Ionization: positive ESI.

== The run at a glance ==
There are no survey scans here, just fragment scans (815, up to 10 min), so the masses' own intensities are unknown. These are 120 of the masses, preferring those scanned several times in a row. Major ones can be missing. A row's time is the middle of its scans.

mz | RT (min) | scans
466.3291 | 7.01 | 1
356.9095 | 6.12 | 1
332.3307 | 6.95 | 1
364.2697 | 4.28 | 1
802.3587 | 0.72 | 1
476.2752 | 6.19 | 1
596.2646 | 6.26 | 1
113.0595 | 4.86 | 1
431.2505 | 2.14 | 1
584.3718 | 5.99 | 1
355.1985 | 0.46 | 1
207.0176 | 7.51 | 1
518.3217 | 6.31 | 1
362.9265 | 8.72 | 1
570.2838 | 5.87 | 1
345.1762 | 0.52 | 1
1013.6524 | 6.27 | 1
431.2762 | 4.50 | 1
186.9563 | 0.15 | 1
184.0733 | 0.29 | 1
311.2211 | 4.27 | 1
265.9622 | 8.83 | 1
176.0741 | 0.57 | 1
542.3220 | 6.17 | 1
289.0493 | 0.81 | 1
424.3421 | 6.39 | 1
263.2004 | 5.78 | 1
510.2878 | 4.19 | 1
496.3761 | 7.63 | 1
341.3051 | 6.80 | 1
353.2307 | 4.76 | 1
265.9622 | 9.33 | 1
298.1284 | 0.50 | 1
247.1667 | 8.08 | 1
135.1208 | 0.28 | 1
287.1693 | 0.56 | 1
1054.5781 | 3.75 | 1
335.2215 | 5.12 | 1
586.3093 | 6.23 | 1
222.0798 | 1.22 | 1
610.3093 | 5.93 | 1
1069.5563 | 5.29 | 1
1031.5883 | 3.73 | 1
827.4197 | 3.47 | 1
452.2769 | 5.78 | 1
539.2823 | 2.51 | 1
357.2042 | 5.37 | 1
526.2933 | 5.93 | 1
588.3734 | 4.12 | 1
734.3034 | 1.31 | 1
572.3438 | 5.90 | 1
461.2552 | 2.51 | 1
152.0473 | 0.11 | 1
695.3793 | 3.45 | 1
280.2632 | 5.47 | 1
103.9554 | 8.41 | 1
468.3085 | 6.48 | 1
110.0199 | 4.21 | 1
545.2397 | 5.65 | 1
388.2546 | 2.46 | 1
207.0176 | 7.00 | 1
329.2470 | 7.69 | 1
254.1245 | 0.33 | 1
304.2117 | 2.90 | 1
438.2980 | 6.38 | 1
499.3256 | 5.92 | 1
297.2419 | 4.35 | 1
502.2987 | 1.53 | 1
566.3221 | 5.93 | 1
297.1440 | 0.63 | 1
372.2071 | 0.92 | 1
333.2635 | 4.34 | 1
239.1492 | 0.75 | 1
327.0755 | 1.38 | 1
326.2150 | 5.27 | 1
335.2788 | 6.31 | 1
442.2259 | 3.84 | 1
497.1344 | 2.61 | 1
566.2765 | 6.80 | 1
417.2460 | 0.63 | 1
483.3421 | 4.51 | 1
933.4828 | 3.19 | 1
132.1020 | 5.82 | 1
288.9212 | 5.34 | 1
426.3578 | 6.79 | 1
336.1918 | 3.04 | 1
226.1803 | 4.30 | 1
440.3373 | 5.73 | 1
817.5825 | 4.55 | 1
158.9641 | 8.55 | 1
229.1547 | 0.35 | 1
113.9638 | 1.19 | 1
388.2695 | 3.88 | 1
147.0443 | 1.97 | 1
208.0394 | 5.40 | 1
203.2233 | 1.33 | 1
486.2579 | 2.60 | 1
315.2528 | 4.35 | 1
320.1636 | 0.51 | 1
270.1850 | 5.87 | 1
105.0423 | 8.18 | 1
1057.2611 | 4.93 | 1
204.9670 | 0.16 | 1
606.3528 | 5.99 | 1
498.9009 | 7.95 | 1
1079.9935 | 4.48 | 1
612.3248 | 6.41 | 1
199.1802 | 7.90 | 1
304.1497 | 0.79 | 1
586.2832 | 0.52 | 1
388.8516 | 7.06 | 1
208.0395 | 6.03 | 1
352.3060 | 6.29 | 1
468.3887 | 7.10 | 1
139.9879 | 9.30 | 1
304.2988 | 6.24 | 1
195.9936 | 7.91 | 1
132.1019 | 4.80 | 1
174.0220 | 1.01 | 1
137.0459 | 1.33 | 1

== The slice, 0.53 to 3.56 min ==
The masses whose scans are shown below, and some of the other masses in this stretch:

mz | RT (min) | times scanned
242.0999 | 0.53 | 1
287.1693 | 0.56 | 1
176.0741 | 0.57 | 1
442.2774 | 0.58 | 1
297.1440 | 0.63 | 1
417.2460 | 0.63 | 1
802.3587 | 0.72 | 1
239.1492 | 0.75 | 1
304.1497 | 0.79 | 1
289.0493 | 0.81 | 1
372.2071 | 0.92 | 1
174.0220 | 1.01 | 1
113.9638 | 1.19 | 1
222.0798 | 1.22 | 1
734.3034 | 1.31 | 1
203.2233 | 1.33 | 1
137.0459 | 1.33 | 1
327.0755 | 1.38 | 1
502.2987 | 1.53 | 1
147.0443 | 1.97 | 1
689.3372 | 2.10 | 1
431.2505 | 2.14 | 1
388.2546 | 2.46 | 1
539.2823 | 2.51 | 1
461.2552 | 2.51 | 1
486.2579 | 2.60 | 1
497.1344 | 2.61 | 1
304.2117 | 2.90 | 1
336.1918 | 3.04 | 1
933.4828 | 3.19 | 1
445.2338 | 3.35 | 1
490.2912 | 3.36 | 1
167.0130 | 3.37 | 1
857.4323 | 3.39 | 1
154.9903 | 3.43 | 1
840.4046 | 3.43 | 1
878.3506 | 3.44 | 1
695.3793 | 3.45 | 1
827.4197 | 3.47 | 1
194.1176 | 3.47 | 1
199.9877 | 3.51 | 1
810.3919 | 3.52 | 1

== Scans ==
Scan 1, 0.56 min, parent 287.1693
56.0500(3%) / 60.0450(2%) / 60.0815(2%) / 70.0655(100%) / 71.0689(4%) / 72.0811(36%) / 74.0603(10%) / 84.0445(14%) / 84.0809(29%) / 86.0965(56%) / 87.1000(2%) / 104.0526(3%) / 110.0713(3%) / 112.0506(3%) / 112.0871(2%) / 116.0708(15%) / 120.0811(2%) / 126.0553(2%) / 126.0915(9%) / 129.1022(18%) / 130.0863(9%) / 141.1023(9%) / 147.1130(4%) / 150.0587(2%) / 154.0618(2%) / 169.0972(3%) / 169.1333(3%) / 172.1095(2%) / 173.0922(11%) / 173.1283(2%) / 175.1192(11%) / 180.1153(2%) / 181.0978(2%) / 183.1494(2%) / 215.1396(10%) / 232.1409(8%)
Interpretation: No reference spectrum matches. No formula scored well. Small ions: 130.0863 C6H12NO2+, 129.1022 C6H13N2O+, 116.0708 C5H10NO2+, 86.0965 C5H12N+, 84.0809 C5H10N+, 84.0445 C4H6NO+, 74.0603 C3H8NO+, 72.0811 C4H10N+, 70.0655 C4H8N+. Often a marker: 86.0965 (leucine or isoleucine immonium), 84.0809 (lysine or pipecolate immonium), 70.0655 (proline immonium); isomers are possible.

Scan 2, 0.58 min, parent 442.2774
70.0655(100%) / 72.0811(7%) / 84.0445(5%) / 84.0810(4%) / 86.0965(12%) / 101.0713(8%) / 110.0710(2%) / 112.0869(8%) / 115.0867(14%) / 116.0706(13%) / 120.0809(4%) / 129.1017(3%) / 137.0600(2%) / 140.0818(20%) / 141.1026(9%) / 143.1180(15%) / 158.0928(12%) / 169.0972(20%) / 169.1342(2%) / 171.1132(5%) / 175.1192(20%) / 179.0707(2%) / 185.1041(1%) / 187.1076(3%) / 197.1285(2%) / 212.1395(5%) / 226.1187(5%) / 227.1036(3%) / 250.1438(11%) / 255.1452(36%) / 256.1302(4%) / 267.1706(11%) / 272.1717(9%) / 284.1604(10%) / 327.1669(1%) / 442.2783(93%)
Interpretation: Likely formula C19H35N7O5 ([M+H]+, ion C19H36N7O5+). Class: Polypeptides.
Annotated peaks: m/z 70.0655 C4H8N+; m/z 72.0811 C4H10N+; m/z 84.0445 C4H6NO+; m/z 84.0810 C5H10N+; m/z 86.0965 C5H12N+; m/z 101.0713 C4H9N2O+; m/z 112.0869 C5H10N3+; m/z 115.0867 C5H11N2O+; m/z 116.0706 C5H10NO2+; m/z 140.0818 C6H10N3O+; m/z 141.1026 C7H13N2O+; m/z 143.1180 C7H15N2O+; m/z 158.0928 C6H12N3O2+; m/z 169.0972 C8H13N2O2+; m/z 171.1132 C8H15N2O2+; m/z 175.1192 C6H15N4O2+; m/z 212.1395 C10H18N3O2+; m/z 226.1187 C10H16N3O3+; m/z 250.1438 C14H20NO3+; m/z 255.1452 C11H19N4O3+; m/z 267.1706 C14H23N2O3+; m/z 272.1717 C11H22N5O3+; m/z 284.1604 C13H22N3O4+; m/z 442.2783 precursor

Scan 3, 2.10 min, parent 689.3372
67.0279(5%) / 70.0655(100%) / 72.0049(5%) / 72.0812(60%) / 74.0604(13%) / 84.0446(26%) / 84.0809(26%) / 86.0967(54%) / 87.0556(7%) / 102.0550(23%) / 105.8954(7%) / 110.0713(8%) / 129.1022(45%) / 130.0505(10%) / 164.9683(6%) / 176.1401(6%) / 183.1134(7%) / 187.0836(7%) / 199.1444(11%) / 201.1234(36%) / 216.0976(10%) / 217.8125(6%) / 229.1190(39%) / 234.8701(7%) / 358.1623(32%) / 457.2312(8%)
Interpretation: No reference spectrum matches. No formula scored well. Small ions: 130.0505 C5H8NO3+, 129.1022 C6H13N2O+, 110.0713 C5H8N3+, 102.0550 C4H8NO2+, 87.0556 C3H7N2O+, 86.0967 C5H12N+, 84.0809 C5H10N+, 84.0446 C4H6NO+, 74.0604 C3H8NO+, 72.0812 C4H10N+, 70.0655 C4H8N+. Often a marker: 86.0967 (leucine or isoleucine immonium), 84.0809 (lysine or pipecolate immonium), 84.0446 (glutamate or glutamine fragment); isomers are possible.

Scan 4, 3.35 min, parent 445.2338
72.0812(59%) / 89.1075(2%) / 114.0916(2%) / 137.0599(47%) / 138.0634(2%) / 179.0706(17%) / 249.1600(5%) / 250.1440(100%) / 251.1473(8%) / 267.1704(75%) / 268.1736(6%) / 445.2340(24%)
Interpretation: Tentatively JBIR-94, COc1cc(CCC(=O)NCCCCNC(=O)CCc2ccc(O)c(OC)c2)ccc1O (C24H32N2O6, [M+H]+). Class: Phenols.
Possible structures for C24H32N2O6 [M+H]+ (probability): JBIR-94, COc1cc(CCC(=O)NCCCCNC(=O)CCc2ccc(O)c(OC)c2)ccc1O, p=70%; not listed, p=30%
Annotated peaks: m/z 72.0812 C4H10N+; m/z 137.0599 C8H9O2+; m/z 179.0706 C10H11O3+; m/z 249.1600 C14H21N2O2+; m/z 250.1440 C14H20NO3+; m/z 267.1704 C14H23N2O3+; m/z 445.2340 precursor

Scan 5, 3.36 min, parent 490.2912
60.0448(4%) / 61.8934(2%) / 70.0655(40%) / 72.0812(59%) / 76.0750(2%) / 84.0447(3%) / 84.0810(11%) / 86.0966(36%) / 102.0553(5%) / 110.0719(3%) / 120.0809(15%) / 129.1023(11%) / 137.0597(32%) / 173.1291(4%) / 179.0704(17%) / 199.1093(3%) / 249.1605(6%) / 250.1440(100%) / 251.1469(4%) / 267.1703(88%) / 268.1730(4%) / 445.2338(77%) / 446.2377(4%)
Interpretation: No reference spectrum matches. Formula candidates: C26H40N3O6+ 0.47. Losses from the precursor: C2H7N to 445.2338. Small ions: 129.1023 C6H13N2O+, 120.0809 C8H10N+, 86.0966 C5H12N+, 84.0810 C5H10N+, 72.0812 C4H10N+, 70.0655 C4H8N+. Often a marker: 120.0809 (phenylalanine immonium), 86.0966 (leucine or isoleucine immonium), 70.0655 (proline immonium); isomers are possible.

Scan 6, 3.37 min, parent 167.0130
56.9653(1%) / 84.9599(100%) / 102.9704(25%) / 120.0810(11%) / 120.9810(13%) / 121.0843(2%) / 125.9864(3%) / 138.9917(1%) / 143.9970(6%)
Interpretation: Reads as calcium adduct ion (CaC5H7N2O2+).

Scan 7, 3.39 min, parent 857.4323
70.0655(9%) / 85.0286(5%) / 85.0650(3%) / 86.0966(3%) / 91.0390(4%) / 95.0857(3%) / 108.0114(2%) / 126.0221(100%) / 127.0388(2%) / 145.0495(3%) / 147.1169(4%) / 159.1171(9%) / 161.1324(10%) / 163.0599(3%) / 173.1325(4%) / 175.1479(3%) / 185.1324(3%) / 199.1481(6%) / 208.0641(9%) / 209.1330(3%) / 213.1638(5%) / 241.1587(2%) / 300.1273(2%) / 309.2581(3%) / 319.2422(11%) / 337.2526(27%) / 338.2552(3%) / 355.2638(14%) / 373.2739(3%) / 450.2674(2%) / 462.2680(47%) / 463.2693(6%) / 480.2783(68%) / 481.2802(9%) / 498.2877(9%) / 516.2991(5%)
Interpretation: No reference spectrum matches. No formula scored well. Small ions: 161.1324 C12H17+, 159.1171 C12H15+, 70.0655 C4H8N+.

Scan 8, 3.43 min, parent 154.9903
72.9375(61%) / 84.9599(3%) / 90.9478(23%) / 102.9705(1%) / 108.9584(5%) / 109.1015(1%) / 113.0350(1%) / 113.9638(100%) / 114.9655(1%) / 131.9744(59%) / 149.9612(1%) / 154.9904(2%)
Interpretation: Reads as inorganic or metal-containing ion.

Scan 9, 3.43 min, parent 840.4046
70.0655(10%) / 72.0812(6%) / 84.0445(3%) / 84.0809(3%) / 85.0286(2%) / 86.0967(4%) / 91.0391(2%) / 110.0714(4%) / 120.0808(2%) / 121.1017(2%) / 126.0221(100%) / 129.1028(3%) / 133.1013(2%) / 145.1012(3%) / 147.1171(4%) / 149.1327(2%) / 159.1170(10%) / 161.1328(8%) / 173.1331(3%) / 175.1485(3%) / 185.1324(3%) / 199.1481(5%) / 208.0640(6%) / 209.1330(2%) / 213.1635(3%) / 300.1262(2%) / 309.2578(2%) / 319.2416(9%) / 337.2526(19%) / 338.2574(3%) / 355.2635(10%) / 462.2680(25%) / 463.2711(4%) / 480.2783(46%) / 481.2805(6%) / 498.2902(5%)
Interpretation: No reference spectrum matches. No formula scored well. Small ions: 161.1328 C12H17+, 159.1170 C12H15+, 72.0812 C4H10N+, 70.0655 C4H8N+.

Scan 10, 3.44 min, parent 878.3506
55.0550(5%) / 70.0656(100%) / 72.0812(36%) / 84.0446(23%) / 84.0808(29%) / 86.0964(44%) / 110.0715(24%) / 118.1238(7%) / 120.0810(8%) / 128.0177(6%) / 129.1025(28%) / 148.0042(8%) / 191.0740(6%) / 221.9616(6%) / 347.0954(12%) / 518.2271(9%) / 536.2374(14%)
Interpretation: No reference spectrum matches. No formula scored well. Small ions: 129.1025 C6H13N2O+, 120.0810 C8H10N+, 110.0715 C5H8N3+, 86.0964 C5H12N+, 84.0808 C5H10N+, 84.0446 C4H6NO+, 72.0812 C4H10N+, 70.0656 C4H8N+. Often a marker: 110.0715 (histidine immonium), 86.0964 (leucine or isoleucine immonium), 84.0808 (lysine or pipecolate immonium); isomers are possible.

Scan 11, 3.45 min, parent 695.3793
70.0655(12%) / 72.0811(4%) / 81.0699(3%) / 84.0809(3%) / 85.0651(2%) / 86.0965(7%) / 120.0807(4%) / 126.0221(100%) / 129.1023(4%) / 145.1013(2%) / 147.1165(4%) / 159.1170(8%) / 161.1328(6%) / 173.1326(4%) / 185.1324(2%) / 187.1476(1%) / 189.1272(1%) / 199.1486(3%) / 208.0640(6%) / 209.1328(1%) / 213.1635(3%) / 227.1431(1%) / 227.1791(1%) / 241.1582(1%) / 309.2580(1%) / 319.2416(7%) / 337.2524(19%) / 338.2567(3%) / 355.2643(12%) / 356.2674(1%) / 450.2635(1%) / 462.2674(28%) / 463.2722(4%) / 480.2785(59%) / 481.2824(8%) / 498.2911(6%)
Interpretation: Likely formula C32H55NO12S ([M+NH4]+, ion C32H59N2O12S+).
Annotated peaks: m/z 70.0655 C4H8N+; m/z 72.0811 C4H10N+; m/z 86.0965 C5H12N+; m/z 126.0221 C2H8NO3S+; m/z 147.1165 C11H15+; m/z 159.1170 C12H15+; m/z 161.1328 C12H17+; m/z 173.1326 C13H17+; m/z 208.0640 C7H14NO4S+; m/z 355.2643 C24H35O2+; m/z 498.2911 C22H44NO11+

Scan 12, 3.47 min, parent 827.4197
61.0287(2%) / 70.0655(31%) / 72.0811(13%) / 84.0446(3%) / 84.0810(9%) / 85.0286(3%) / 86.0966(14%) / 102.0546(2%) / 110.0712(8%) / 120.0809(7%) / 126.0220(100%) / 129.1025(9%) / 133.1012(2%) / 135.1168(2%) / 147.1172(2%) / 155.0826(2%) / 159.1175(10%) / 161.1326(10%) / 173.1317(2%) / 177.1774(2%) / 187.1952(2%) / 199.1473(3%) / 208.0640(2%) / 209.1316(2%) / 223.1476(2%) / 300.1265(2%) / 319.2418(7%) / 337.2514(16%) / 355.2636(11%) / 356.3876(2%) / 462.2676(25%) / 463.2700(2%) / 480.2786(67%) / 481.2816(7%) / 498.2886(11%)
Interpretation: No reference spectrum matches. No formula scored well. Small ions: 161.1326 C12H17+, 159.1175 C12H15+, 129.1025 C6H13N2O+, 120.0809 C8H10N+, 110.0712 C5H8N3+, 86.0966 C5H12N+, 84.0810 C5H10N+, 72.0811 C4H10N+, 70.0655 C4H8N+. Often a marker: 70.0655 (proline immonium); isomers are possible.

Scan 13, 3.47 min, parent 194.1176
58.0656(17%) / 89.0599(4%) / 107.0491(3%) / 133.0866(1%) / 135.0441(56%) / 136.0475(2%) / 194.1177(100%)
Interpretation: Tentatively (4-carboxyphenyl)methyl-trimethylazanium, C[N+](C)(C)Cc1ccc(C(=O)O)cc1 (C11H16NO2, [M]+).
Possible structures for C11H16NO2 [M]+ (probability): (4-carboxyphenyl)methyl-trimethylazanium, C[N+](C)(C)Cc1ccc(C(=O)O)cc1, p=58%; (3-carboxyphenyl)methyl-trimethylazanium, C[N+](C)(C)Cc1cccc(C(=O)O)c1, p=6%; not listed, p=36%
Annotated peaks: m/z 58.0656 C3H8N+; m/z 107.0491 C7H7O+ (loss of C4H9NO); m/z 135.0441 C8H7O2+ (loss of C3H9N); m/z 194.1177 precursor

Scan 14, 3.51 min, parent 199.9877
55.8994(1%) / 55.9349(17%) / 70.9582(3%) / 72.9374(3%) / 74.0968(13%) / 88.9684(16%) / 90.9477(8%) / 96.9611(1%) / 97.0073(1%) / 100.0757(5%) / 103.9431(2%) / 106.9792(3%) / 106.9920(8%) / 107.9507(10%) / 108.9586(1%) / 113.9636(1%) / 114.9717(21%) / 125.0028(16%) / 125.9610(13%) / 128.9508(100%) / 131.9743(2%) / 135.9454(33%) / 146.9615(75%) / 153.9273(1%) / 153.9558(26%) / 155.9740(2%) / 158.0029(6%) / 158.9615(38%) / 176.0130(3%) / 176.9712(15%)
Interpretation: Reads as inorganic or metal-containing ion.

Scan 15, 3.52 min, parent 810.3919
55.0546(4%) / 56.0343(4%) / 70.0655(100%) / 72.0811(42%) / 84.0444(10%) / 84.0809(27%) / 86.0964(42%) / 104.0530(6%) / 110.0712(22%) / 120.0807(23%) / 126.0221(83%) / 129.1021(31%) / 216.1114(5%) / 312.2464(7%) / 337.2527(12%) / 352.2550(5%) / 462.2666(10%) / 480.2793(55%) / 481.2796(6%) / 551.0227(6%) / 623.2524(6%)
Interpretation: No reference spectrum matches. No formula scored well. Small ions: 129.1021 C6H13N2O+, 120.0807 C8H10N+, 110.0712 C5H8N3+, 86.0964 C5H12N+, 84.0809 C5H10N+, 84.0444 C4H6NO+, 72.0811 C4H10N+, 70.0655 C4H8N+. Often a marker: 120.0807 (phenylalanine immonium), 110.0712 (histidine immonium), 86.0964 (leucine or isoleucine immonium); isomers are possible.

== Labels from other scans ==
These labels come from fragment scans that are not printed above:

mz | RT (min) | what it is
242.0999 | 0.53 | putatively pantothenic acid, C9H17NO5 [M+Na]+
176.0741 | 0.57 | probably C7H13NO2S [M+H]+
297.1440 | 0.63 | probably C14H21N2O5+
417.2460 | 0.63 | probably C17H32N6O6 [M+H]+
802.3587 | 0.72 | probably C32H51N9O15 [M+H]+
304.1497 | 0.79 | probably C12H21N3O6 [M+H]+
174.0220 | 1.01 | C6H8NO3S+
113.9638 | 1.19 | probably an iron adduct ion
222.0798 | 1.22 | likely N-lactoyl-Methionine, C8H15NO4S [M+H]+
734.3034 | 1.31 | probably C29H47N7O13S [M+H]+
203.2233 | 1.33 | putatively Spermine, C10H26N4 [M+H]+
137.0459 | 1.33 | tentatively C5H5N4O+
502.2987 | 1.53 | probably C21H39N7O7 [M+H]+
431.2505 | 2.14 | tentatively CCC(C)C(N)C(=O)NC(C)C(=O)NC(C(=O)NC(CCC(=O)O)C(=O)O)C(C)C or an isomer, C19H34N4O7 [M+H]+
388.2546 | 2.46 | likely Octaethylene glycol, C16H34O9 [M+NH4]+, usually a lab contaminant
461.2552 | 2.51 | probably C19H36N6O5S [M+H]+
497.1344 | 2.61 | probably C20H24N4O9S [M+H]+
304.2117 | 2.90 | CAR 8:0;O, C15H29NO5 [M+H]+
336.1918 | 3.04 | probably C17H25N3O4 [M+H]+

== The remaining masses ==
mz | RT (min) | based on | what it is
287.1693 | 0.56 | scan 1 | unassigned
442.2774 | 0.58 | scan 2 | probably C19H35N7O5 [M+H]+
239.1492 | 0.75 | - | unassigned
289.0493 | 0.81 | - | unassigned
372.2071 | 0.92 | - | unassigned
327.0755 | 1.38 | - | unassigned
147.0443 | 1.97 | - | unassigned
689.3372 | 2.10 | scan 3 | unassigned
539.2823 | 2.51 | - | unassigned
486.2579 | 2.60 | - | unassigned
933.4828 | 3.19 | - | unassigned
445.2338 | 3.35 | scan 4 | tentatively JBIR-94, C24H32N2O6 [M+H]+
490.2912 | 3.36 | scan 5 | unassigned
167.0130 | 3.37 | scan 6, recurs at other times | probably a calcium adduct ion (perhaps background, or a peak's tail)
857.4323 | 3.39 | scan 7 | unassigned
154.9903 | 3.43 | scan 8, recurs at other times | probably an inorganic or metal-containing ion (perhaps background, or a peak's tail)
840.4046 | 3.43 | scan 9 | unassigned
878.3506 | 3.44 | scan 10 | unassigned
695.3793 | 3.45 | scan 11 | probably C32H55NO12S [M+NH4]+
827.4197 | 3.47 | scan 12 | unassigned
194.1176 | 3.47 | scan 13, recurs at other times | tentatively (4-carboxyphenyl)methyl-trimethylazanium, C11H16NO2 [M]+, usually a lab contaminant (perhaps background, or a peak's tail)
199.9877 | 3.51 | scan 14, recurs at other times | probably an inorganic or metal-containing ion (perhaps background, or a peak's tail)
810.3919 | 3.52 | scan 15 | unassigned